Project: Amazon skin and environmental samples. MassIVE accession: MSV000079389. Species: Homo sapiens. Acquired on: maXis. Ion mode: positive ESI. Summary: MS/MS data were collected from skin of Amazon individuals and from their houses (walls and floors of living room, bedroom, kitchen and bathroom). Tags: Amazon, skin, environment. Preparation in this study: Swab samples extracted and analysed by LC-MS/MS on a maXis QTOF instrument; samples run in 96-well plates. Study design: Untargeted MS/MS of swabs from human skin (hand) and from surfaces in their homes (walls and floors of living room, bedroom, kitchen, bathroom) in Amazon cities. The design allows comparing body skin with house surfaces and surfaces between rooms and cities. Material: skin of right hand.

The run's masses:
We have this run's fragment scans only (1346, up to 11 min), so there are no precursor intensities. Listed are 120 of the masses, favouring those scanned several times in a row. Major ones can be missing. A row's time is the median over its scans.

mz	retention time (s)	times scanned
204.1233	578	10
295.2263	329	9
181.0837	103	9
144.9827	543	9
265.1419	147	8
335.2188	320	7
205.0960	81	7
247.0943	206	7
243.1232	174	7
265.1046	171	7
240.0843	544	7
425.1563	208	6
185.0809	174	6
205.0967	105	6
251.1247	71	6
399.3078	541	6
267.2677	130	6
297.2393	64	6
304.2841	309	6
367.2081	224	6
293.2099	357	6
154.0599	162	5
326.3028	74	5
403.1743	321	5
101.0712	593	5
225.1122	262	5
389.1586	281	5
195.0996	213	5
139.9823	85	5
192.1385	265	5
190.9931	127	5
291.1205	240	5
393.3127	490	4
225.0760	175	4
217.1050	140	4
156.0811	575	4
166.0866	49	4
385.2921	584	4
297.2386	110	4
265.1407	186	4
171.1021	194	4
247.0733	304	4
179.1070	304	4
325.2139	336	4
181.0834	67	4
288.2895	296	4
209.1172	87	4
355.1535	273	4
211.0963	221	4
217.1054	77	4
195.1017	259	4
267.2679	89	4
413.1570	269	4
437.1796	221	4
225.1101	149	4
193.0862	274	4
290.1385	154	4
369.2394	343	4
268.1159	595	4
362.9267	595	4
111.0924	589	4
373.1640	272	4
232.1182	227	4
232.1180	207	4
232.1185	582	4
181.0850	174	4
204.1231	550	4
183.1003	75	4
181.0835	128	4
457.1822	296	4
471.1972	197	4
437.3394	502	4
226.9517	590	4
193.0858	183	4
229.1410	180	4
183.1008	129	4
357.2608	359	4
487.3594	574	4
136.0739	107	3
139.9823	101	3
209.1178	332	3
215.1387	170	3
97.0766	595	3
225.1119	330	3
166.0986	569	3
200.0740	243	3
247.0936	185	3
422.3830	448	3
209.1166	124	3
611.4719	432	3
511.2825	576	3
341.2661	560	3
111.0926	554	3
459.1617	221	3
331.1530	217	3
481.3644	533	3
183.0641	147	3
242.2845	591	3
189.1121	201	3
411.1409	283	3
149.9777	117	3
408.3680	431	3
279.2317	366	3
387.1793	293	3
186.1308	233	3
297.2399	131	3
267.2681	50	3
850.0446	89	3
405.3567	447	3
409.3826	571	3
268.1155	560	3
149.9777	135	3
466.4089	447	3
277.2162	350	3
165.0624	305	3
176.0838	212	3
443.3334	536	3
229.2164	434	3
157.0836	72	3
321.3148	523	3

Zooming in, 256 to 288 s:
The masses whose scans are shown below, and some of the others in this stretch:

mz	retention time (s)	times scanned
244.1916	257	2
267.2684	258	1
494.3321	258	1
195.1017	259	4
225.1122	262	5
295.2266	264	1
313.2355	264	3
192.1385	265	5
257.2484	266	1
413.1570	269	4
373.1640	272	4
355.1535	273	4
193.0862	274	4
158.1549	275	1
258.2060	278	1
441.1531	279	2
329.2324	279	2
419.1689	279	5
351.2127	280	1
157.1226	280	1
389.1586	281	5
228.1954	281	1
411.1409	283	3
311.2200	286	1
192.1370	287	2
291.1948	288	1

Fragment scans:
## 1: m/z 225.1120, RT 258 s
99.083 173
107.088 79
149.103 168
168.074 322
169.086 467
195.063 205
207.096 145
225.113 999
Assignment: C12H17O4+; most likely C12H16O4 as [M+H]+. No structure assigned.

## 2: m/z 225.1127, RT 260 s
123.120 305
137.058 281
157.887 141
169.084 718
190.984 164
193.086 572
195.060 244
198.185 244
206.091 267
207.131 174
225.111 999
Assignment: Precursor loses CH4O to 193.086. Tentative composition C12H17O4+. A better scan would help confirm this.

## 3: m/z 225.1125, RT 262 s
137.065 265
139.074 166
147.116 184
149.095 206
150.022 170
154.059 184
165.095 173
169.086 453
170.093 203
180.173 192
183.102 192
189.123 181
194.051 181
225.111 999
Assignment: Precursor loses C2H2O to 183.102. Peaks explained: 183.102 C10H15O3+, 169.086 C9H13O3+, 149.095 C10H13O+, 147.116 C11H15+. C12H17O4+; most likely C12H16O4 as [M+H]+. No structure assigned.

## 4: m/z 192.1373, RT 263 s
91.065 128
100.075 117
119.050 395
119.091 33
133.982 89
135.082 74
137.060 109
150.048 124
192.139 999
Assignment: The ion is C12H18NO+. A better scan would help confirm this.

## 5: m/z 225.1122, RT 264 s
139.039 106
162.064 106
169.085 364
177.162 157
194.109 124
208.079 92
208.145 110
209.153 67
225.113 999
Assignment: Assigned ions: 169.085 C9H13O3+, 139.039 C7H7O3+. C12H17O4+; most likely C12H16O4 as [M+H]+. No structure assigned.

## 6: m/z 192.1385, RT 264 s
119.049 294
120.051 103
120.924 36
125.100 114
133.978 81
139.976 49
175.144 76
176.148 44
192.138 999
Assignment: The ion is C12H18NO+.

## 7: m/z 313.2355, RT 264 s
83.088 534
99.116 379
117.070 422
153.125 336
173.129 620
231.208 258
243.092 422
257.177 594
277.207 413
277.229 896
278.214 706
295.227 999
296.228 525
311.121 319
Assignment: Tentative composition C18H33O4+. A better scan would help confirm this. Some main peaks are unassigned, so the spectrum may be mixed.

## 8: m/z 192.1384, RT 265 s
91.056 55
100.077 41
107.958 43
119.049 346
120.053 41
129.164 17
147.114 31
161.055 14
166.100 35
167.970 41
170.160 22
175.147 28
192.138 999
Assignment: [M+H]+ of C12H17NO; best candidate, uncertain: DEET, CCN(CC)C(=O)c1cccc(C)c1. A better scan would help confirm this.
Ranked candidates for C12H17NO [M+H]+:
- DEET, CCN(CC)C(=O)c1cccc(C)c1, p=52%
- N,N-diethyl-2-methylbenzamide, CCN(CC)C(=O)c1ccccc1C, p=3%
- none of these, p=45%

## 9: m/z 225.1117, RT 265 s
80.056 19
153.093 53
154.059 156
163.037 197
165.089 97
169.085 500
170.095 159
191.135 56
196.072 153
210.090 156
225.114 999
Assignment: Precursor loses C2H4O2 to 165.089. Tentative composition C12H17O4+. A better scan would help confirm this.

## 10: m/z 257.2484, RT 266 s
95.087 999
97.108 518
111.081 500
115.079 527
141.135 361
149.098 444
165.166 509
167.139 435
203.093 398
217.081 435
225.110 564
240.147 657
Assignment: Tentative composition C16H33O2+. Some main peaks are unassigned, so the spectrum may be mixed.

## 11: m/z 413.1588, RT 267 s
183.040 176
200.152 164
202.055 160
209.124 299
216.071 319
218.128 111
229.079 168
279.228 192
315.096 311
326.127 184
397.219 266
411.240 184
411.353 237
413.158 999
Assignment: Tentative composition C21H26NaO7+. A better scan would help confirm this.

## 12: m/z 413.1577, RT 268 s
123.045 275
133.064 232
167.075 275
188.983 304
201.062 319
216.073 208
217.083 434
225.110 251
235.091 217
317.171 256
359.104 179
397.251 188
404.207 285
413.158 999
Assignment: Fragments: 225.110 C10H18NaO4+, 217.083 C11H14NaO3+. Tentative composition C21H26NaO7+.

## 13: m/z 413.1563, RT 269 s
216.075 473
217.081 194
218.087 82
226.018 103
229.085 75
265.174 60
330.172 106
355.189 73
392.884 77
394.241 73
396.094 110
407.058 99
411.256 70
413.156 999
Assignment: Tentative composition C21H26NaO7+. A better scan would help confirm this.

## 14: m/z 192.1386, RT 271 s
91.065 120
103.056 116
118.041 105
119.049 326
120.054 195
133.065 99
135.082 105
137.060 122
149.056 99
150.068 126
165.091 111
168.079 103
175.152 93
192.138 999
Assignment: Precursor loses C3H9N to 133.065. Peaks explained: 133.065 C9H9O+, 119.049 C8H7O+. The ion is C12H18NO+.

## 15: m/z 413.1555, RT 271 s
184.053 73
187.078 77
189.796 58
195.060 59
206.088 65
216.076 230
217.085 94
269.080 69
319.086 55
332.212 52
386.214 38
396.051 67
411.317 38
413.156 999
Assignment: Tentative composition C21H26NaO7+. A better scan would help confirm this.

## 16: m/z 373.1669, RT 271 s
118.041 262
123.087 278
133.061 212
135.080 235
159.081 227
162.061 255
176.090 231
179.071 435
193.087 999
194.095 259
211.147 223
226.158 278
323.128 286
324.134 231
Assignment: Peaks explained: 323.128 C20H19O4+, 193.087 C11H13O3+, 179.071 C10H11O3+. Tentative composition C21H25O6+.
Ranked candidates for C21H24O6 [M+H]+:
- C=CCc1cc(OC)c(OC(C)C(O)c2ccc3c(c2)OCO3)c(OC)c1, p=13%
- none of these, p=87%

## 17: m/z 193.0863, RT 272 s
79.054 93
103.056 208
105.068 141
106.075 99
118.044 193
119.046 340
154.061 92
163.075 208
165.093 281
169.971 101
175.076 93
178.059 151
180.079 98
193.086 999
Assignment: Precursor loses H2O to 175.076, CH2O to 163.075. C11H13O3+; most likely C11H12O3 as [M+H]+. No structure assigned.

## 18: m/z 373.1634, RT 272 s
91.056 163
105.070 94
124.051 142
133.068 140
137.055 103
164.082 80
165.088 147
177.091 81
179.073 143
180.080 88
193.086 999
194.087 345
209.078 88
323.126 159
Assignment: Assigned ions: 323.126 C20H19O4+, 193.086 C11H13O3+, 177.091 C11H13O2+, 105.070 C8H9+. Tentative composition C21H25O6+.

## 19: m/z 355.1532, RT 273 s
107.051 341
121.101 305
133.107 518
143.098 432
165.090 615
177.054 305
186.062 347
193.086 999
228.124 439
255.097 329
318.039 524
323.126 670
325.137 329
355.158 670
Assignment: Precursor loses CH4O to 323.126. By mass alone: 121.101 C9H13+. No confident formula. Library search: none.

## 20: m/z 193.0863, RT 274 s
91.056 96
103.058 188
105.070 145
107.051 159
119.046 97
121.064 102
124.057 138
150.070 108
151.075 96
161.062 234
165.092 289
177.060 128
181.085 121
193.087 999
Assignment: Precursor loses CO to 165.092, C2H2O to 151.075. Assigned ions: 165.092 C10H13O2+, 121.064 C8H9O+, 105.070 C8H9+. C11H13O3+; most likely C11H12O3 as [M+H]+. No structure assigned.

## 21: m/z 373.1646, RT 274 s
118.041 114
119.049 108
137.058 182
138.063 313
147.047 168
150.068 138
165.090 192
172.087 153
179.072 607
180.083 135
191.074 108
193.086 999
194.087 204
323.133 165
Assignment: Peaks explained: 193.086 C11H13O3+, 119.049 C8H7O+. C21H25O6+; most likely C21H24O6 as [M+H]+. No structure assigned.

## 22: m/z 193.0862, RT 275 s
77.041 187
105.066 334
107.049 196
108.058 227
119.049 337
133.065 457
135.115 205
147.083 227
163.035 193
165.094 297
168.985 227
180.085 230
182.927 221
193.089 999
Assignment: Precursor loses C2H4O2 to 133.065. By mass alone: 107.049 C7H7O+. No confident formula. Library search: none.

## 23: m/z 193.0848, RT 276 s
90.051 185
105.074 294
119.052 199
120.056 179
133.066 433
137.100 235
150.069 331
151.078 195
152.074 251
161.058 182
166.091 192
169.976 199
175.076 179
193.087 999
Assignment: Precursor loses CH4O to 161.058. The ion is C11H13O3+. A better scan would help confirm this.

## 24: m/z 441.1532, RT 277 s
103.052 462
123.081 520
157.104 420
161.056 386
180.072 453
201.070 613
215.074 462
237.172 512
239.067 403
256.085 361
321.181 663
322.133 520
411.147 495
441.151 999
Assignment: Tentative composition C22H26NaO8+. This ion alone may not settle the call.

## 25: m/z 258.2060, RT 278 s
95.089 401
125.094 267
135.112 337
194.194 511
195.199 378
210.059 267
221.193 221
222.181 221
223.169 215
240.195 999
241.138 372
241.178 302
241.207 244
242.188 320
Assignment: Precursor loses H2O to 240.195, H2O + NH3 to 223.169. C14H28NO3+; most likely C14H27NO3 as [M+H]+. No structure assigned.

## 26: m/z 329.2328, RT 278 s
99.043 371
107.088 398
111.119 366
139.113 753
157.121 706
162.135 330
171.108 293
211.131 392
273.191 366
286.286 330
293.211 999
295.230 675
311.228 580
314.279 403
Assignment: Precursor loses 2 H2O to 293.211. C18H33O5+; most likely C18H32O5 as [M+H]+. No structure assigned. Some main peaks are unassigned, so the spectrum may be mixed.

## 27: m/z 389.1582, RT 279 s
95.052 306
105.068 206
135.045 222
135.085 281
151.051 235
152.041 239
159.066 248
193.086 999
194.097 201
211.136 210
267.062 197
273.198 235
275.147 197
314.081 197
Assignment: Tentative composition C21H25O7+. A better scan would help confirm this.

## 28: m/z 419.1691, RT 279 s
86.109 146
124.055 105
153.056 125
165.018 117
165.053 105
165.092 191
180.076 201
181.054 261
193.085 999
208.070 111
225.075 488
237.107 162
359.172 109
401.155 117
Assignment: Tentative composition C22H27O8+. A better scan would help confirm this.

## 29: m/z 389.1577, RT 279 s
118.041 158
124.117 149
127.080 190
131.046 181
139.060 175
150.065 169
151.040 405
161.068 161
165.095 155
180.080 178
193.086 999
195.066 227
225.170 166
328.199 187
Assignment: Tentative composition C21H25O7+. A better scan would help confirm this.

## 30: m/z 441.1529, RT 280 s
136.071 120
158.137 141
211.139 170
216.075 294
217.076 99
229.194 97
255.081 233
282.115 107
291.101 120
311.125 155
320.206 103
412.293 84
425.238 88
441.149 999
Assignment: Peaks explained: 311.125 C17H20NaO4+, 291.101 C19H15O3+, 255.081 C19H11O+. Tentative composition C22H26NaO8+.

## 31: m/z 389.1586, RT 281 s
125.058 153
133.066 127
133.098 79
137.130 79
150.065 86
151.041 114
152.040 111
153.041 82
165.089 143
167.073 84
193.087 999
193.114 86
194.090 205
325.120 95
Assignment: C21H25O7+; most likely C21H24O7 as [M+H]+. No structure assigned. A better scan would help confirm this.

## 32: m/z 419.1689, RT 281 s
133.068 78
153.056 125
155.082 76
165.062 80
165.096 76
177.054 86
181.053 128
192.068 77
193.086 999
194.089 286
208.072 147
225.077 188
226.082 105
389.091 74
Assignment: Fragments: 193.086 C11H13O3+, 177.054 C10H9O3+. C22H27O8+; most likely C22H26O8 as [M+H]+. No structure assigned.

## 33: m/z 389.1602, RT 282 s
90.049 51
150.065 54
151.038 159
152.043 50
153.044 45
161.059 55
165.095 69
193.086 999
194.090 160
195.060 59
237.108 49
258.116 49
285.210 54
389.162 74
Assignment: C21H25O7+; most likely C21H24O7 as [M+H]+. No structure assigned. A better scan would help confirm this.

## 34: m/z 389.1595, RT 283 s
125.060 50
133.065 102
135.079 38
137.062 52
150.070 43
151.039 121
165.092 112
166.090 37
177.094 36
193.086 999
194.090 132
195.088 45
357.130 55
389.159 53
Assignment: C21H25O7+; most likely C21H24O7 as [M+H]+. No structure assigned. A better scan would help confirm this.

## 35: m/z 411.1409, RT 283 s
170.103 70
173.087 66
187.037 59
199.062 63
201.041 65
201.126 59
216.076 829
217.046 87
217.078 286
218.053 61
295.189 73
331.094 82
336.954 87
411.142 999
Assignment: Comes out with scan 31, and the two masses fit one molecule, C21H24O7, as [M+H]+ there and [M+Na]+ here. The ion is then C21H24NaO7+.

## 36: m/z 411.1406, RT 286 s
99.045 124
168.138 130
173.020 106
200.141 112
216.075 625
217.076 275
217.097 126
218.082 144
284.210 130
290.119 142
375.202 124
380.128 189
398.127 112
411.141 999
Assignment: Comes out with scan 31, and the two masses fit one molecule, C21H24O7, as [M+H]+ there and [M+Na]+ here. So this ion is probably C21H24NaO7+.

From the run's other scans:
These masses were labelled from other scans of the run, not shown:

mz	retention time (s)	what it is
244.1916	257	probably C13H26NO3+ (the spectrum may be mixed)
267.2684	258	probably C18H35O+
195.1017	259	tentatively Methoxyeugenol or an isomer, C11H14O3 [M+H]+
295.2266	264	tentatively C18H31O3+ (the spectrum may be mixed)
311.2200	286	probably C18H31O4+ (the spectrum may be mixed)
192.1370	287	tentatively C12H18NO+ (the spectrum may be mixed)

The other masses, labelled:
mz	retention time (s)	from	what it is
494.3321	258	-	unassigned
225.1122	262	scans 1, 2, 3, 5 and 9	probably C12H16O4 [M+H]+
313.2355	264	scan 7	tentatively C18H33O4+ (the spectrum may be mixed)
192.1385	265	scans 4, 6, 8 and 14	tentatively DEET, C12H17NO [M+H]+
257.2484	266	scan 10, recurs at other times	tentatively C16H33O2+ (the spectrum may be mixed) (perhaps background, or a peak's tail)
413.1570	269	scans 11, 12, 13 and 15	tentatively C21H26NaO7+
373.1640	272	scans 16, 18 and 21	probably C21H24O6 [M+H]+
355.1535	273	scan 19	unassigned
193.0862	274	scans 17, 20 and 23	probably C11H12O3 [M+H]+
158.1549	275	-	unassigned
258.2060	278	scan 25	probably C14H27NO3 [M+H]+
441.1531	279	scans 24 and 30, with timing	probably [M+Na]+ of the molecule that gives 419.1689 (C22H26O8)
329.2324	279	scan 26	probably C18H32O5 [M+H]+ (the spectrum may be mixed)
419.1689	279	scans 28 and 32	probably C22H26O8 [M+H]+
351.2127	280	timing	probably [M+Na]+ of the molecule that gives 329.2324 (C18H32O5)
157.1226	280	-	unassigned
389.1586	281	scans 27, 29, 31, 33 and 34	probably C21H24O7 [M+H]+
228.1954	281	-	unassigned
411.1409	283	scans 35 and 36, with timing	probably [M+Na]+ of the molecule that gives 389.1586 (C21H24O7)
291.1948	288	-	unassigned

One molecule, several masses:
- At 279 s, 2 masses probably come from one molecule, C18H32O5: 329.2324 [M+H]+ and 351.2127 [M+Na]+.
- At 279 s, 2 masses probably come from one molecule, C22H26O8: 419.1689 [M+H]+ and 441.1531 [M+Na]+.
- At 281 s, 2 masses probably come from one molecule, C21H24O7: 389.1586 [M+H]+ and 411.1409 [M+Na]+.